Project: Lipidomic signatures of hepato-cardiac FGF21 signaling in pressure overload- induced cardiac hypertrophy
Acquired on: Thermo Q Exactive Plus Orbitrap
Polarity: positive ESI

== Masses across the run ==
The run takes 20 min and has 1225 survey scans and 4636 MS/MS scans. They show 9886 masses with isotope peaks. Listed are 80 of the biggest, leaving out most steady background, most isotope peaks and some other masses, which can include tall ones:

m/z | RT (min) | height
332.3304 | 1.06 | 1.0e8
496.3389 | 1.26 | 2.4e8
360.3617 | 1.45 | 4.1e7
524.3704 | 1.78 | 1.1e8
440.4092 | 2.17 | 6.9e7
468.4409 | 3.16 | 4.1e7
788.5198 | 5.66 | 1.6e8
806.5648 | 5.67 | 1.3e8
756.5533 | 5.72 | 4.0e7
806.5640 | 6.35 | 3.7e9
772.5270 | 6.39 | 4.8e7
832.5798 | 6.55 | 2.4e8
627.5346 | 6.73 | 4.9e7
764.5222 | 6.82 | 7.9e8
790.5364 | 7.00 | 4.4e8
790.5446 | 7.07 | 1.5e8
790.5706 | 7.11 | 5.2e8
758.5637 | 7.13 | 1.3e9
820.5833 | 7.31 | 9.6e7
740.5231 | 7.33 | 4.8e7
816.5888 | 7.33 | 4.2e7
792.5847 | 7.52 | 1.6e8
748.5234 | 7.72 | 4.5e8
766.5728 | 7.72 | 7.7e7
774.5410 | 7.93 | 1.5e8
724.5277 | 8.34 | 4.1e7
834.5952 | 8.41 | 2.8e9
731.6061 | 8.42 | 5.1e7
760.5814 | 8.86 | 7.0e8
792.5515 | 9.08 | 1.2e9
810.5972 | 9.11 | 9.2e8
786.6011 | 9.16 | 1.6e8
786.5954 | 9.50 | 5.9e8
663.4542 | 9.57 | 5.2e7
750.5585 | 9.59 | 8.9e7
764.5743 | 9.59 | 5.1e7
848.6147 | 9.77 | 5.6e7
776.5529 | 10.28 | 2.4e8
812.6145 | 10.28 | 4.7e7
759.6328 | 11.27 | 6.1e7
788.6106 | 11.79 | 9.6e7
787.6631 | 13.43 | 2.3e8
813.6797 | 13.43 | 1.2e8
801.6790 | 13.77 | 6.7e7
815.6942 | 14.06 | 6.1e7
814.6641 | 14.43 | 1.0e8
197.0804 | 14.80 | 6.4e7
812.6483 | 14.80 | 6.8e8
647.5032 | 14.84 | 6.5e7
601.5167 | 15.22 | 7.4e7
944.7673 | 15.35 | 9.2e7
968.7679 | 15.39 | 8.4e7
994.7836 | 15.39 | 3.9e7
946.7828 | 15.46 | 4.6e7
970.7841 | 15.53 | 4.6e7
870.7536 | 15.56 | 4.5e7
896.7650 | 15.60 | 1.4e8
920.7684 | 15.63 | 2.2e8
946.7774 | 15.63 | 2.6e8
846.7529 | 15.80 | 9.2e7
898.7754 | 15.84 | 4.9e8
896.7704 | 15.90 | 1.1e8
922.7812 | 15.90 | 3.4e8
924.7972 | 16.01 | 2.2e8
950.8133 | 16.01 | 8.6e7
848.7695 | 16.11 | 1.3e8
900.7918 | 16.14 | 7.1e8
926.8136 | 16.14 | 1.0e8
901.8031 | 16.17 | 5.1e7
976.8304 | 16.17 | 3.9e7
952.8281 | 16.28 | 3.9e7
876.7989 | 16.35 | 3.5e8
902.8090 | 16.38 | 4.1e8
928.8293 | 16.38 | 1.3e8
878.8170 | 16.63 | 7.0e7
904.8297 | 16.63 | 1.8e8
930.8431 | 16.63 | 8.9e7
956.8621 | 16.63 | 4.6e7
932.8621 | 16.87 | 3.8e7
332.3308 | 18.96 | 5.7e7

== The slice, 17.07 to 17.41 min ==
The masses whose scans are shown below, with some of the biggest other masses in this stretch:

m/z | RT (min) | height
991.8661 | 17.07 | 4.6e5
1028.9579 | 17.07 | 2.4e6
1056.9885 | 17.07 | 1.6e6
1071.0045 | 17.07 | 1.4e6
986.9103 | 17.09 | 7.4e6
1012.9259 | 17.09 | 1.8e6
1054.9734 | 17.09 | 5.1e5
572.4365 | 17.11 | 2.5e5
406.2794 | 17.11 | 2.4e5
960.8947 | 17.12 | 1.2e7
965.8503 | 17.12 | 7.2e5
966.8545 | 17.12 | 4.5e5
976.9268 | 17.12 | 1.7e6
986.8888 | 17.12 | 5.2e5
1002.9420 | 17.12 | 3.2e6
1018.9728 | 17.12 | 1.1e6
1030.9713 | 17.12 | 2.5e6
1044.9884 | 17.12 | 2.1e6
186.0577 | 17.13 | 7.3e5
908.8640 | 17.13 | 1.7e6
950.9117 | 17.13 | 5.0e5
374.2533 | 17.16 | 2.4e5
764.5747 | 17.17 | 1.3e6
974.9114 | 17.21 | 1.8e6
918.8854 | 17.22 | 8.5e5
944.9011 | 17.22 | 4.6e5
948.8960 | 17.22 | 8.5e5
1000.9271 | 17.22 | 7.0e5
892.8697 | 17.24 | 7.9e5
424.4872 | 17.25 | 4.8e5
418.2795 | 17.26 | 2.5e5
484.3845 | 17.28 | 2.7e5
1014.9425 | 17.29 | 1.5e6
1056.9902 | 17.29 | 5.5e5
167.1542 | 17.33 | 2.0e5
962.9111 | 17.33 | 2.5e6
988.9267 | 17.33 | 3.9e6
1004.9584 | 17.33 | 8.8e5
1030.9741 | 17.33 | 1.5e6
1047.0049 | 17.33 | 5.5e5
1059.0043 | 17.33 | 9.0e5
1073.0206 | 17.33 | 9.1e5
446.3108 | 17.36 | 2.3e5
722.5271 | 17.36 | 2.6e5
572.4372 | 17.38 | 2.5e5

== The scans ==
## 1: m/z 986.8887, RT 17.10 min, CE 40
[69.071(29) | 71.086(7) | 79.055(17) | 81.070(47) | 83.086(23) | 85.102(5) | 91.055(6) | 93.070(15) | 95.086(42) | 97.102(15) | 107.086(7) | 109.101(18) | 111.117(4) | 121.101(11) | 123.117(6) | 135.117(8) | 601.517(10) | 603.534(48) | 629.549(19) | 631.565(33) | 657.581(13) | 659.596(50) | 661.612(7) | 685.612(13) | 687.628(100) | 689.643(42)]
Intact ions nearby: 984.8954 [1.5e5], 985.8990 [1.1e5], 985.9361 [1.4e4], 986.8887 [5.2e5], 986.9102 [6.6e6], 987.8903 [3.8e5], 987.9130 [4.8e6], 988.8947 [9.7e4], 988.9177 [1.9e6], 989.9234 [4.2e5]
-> Best ion formula, uncertain: C63H118NO6+. The spectrum may be mixed.

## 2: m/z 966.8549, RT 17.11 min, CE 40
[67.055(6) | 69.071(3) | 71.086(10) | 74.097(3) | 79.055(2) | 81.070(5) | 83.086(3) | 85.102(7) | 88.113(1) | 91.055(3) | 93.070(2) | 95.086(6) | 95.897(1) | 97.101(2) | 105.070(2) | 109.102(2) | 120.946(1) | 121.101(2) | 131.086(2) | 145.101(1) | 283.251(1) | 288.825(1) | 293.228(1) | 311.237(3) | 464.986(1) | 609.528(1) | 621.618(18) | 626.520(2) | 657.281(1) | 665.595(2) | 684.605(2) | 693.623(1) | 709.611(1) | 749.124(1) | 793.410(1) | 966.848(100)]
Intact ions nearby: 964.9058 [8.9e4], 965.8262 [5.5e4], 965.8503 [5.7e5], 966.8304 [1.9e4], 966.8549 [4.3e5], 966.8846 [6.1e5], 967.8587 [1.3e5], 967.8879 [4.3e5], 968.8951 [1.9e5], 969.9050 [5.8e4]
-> Best ion formula, uncertain: C61H114NaO6+. The spectrum may be mixed.

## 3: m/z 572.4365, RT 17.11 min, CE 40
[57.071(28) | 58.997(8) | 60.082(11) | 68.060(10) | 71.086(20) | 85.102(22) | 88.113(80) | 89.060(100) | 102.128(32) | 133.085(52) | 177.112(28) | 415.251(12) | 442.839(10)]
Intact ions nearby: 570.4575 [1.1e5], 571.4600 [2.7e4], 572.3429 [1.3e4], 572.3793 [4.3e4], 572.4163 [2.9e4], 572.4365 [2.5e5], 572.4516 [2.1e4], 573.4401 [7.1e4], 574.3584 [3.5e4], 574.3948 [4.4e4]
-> Composition C28H62NO10+; not identified further. Estimated probability 0.98. Likely class: Organooxygen compounds. This scan alone may not settle the call.
Assigned peaks: 177.112 = C8H17O4+; 133.085 = C6H13O3+; 89.060 = C4H9O2+; 85.102 = C6H13+; 71.086 = C5H11+; 57.071 = C4H9+

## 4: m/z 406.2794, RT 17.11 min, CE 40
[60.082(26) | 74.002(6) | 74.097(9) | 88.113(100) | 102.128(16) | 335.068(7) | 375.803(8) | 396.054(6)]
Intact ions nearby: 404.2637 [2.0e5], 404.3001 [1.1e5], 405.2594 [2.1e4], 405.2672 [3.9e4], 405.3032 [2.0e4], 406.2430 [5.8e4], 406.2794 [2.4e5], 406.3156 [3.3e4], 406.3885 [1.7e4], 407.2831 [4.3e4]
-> Formula candidates: C20H40NO7+, score 0.73. Low-mass fragments fit 102.128 C6H16N+, 88.113 C5H14N+, 74.097 C4H12N+, 60.082 C3H10N+.

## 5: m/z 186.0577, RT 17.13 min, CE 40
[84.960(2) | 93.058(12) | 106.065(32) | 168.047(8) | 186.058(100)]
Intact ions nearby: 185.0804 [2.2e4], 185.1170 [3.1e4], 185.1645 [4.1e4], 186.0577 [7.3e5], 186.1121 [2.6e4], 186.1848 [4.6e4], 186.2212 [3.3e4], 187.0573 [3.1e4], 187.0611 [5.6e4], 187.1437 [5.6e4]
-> Best ion formula, uncertain: C8H12NO2S+. This spectrum alone may not be enough to confirm it. Estimated probability 0.84.
Assigned peaks: 186.058 = C8H12NO2S+ (precursor); 168.047 = C8H10NOS+; 106.065 = C7H8N+; 93.058 = C6H7N+•

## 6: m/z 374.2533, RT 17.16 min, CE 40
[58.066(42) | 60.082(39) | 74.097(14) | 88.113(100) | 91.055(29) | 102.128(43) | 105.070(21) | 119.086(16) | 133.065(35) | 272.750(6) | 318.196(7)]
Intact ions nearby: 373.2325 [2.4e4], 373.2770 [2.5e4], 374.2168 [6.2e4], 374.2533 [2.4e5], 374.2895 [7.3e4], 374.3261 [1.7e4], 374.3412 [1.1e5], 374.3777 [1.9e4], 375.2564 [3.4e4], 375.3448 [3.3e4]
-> Best ion formula, uncertain: C19H36NO6+. Estimated probability 0.73. The spectrum may be mixed.
Assigned peaks: 133.065 = C9H9O+; 119.086 = C9H11+; 105.070 = C8H9+; 102.128 = C6H16N+; 91.055 = C7H7+; 88.113 = C5H14N+; 74.097 = C4H12N+; 60.082 = C3H10N+; 58.066 = C3H8N+

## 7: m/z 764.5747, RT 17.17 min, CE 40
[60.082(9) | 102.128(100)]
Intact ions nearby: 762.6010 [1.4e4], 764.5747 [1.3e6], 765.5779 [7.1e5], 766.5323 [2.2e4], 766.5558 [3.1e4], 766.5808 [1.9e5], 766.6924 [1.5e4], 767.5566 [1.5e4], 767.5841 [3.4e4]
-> Low-mass fragments fit 102.128 C6H16N+, 60.082 C3H10N+.

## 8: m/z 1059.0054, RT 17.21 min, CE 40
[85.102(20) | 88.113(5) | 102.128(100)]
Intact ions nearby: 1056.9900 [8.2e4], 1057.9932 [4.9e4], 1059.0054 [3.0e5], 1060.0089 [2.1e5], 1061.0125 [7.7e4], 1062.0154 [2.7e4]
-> Best ion formula, uncertain: C68H132NO6+. This scan alone may not settle the call. Estimated probability 0.70.
Assigned peaks: 85.102 = C6H13+

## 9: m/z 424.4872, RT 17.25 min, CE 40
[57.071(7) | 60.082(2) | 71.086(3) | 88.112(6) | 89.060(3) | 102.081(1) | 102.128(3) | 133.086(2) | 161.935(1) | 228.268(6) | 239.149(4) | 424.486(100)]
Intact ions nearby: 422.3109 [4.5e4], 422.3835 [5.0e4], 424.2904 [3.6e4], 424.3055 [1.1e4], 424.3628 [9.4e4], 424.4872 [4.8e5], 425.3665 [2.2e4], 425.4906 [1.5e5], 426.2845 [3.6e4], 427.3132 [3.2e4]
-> Low-mass fragments fit 102.128 C6H16N+, 89.060 C4H9O2+, 88.112 C5H14N+, 71.086 C5H11+, 60.082 C3H10N+, 57.071 C4H9+. Possible markers: 89.060 (polyethylene glycol unit).

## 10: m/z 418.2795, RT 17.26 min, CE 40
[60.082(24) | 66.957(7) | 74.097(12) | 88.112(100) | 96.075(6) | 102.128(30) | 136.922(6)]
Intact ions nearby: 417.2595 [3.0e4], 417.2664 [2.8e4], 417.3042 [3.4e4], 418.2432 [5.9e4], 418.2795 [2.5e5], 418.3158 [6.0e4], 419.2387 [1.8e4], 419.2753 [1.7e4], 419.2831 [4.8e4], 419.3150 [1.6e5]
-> Best ion formula, uncertain: C21H40NO7+. Estimated probability 0.52.
Assigned peaks: 102.128 = C6H16N+; 88.112 = C5H14N+; 74.097 = C4H12N+; 60.082 = C3H10N+

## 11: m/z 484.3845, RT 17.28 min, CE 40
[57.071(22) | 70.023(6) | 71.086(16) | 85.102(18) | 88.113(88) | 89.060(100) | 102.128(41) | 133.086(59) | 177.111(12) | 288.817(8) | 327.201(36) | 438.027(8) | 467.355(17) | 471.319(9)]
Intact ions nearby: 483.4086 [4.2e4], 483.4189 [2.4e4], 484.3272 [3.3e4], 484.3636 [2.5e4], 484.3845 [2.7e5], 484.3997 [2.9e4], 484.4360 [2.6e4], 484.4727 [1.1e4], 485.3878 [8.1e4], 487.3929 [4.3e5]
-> Best ion formula, uncertain: C24H54NO8+. Estimated probability 0.85.
Assigned peaks: 327.201 = C14H31O8+; 133.086 = C6H13O3+; 89.060 = C4H9O2+; 85.102 = C6H13+; 71.086 = C5H11+; 57.071 = C4H9+

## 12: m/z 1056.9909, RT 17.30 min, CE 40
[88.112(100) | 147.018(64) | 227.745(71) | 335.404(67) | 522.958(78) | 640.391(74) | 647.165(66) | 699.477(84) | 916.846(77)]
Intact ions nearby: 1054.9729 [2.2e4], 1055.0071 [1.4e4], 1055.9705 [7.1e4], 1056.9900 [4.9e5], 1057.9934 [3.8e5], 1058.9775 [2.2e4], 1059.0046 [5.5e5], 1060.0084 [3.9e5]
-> Best ion formula, uncertain: C68H130NO6+. This scan alone may not settle the call. Much of the strong signal is not assigned to this ion.

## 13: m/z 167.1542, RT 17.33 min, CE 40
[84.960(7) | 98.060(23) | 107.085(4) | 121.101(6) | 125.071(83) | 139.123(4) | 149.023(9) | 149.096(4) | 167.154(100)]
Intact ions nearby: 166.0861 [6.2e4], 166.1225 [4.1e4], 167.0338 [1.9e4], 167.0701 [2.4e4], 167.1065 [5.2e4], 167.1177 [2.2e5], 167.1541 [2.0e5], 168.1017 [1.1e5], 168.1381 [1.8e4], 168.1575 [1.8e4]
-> Best ion formula, uncertain: C10H19N2+. The spectrum may be mixed.

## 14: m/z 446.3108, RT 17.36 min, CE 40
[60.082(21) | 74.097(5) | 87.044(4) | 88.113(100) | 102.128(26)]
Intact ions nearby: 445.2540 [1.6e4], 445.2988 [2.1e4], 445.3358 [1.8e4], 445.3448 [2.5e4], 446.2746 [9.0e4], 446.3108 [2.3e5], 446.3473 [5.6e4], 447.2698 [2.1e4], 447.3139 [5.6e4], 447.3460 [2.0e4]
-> Formula candidates: C23H44NO7+, score 0.83. Under C23H44NO7+: fragments: 102.128 C6H16N+, 88.113 C5H14N+, 87.044 C4H7O2+, 74.097 C4H12N+, 60.082 C3H10N+.

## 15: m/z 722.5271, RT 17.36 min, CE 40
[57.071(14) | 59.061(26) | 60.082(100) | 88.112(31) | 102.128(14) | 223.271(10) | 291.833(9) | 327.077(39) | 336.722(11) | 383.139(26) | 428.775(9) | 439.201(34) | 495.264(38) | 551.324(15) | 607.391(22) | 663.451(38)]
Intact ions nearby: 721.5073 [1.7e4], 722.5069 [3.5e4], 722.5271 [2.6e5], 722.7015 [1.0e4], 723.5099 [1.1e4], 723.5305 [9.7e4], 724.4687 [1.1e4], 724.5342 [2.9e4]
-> Low-mass fragments fit 102.128 C6H16N+, 88.112 C5H14N+, 60.082 C3H10N+, 59.061 C2H7N2+, 57.071 C4H9+.

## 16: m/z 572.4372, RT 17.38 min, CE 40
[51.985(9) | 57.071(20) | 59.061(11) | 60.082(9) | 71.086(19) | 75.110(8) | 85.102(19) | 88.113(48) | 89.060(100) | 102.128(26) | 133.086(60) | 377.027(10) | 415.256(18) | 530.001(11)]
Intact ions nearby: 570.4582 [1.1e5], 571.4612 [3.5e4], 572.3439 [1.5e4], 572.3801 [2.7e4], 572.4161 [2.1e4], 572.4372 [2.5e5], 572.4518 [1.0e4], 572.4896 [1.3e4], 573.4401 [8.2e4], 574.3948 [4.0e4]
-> Composition C28H62NO10+; not identified further. Estimated probability 0.98. Likely class: Organooxygen compounds. This scan alone may not settle the call.
Assigned peaks: 415.256 = C18H39O10+; 133.086 = C6H13O3+; 89.060 = C4H9O2+; 85.102 = C6H13+; 71.086 = C5H11+; 57.071 = C4H9+

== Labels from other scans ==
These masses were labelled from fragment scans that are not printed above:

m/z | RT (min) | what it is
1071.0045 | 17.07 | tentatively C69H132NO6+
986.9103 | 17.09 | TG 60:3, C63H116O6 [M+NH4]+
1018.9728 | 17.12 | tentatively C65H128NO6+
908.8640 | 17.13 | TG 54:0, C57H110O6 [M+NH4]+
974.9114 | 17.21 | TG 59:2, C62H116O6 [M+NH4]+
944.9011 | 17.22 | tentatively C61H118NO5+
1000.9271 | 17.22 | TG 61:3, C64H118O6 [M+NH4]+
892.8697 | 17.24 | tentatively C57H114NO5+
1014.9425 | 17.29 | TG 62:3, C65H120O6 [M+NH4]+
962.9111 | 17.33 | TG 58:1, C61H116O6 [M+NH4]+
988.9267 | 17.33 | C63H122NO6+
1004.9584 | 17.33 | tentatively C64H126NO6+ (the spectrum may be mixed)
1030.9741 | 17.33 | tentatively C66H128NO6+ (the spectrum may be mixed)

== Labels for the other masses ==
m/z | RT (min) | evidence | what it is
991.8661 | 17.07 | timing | probably [M+Na]+ of the molecule that gives 986.9103 (TG 60:3)
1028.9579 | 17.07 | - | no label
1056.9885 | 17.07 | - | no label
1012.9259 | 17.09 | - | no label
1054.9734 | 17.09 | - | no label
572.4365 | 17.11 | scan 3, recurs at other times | probably C28H62NO10+ (perhaps background, or a peak's tail)
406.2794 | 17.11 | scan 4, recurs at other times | no label (perhaps background, or a peak's tail)
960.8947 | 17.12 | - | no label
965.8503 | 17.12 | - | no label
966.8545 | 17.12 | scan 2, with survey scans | probably an isotope peak of 965.8503
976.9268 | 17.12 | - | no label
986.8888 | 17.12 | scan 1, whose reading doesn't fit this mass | no label
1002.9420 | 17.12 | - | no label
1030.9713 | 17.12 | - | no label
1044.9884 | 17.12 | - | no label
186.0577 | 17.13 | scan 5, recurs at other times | tentatively C8H12NO2S+ (perhaps background, or a peak's tail)
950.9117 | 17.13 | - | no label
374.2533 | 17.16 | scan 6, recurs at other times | tentatively C19H36NO6+ (the spectrum may be mixed) (perhaps background, or a peak's tail)
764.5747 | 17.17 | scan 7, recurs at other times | no label (perhaps background, or a peak's tail)
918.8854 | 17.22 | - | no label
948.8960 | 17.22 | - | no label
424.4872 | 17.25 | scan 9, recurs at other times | no label (perhaps background, or a peak's tail)
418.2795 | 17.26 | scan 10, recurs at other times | tentatively C21H40NO7+ (perhaps background, or a peak's tail)
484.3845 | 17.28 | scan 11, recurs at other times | tentatively C24H54NO8+ (perhaps background, or a peak's tail)
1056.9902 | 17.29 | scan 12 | tentatively C68H130NO6+ (the spectrum may be mixed)
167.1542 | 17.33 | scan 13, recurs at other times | tentatively C10H19N2+ (the spectrum may be mixed) (perhaps background, or a peak's tail)
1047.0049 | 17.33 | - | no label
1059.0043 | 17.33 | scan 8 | tentatively C68H132NO6+
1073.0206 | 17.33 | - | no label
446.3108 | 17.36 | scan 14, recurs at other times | no label (perhaps background, or a peak's tail)
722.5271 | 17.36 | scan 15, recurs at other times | no label (perhaps background, or a peak's tail)
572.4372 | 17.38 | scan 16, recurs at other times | probably C28H62NO10+ (perhaps background, or a peak's tail)

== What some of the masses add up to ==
- At 17.09 min, 2 masses probably come from one molecule, TG 60:3 (C63H116O6): 986.9103 [M+NH4]+ and 991.8661 [M+Na]+.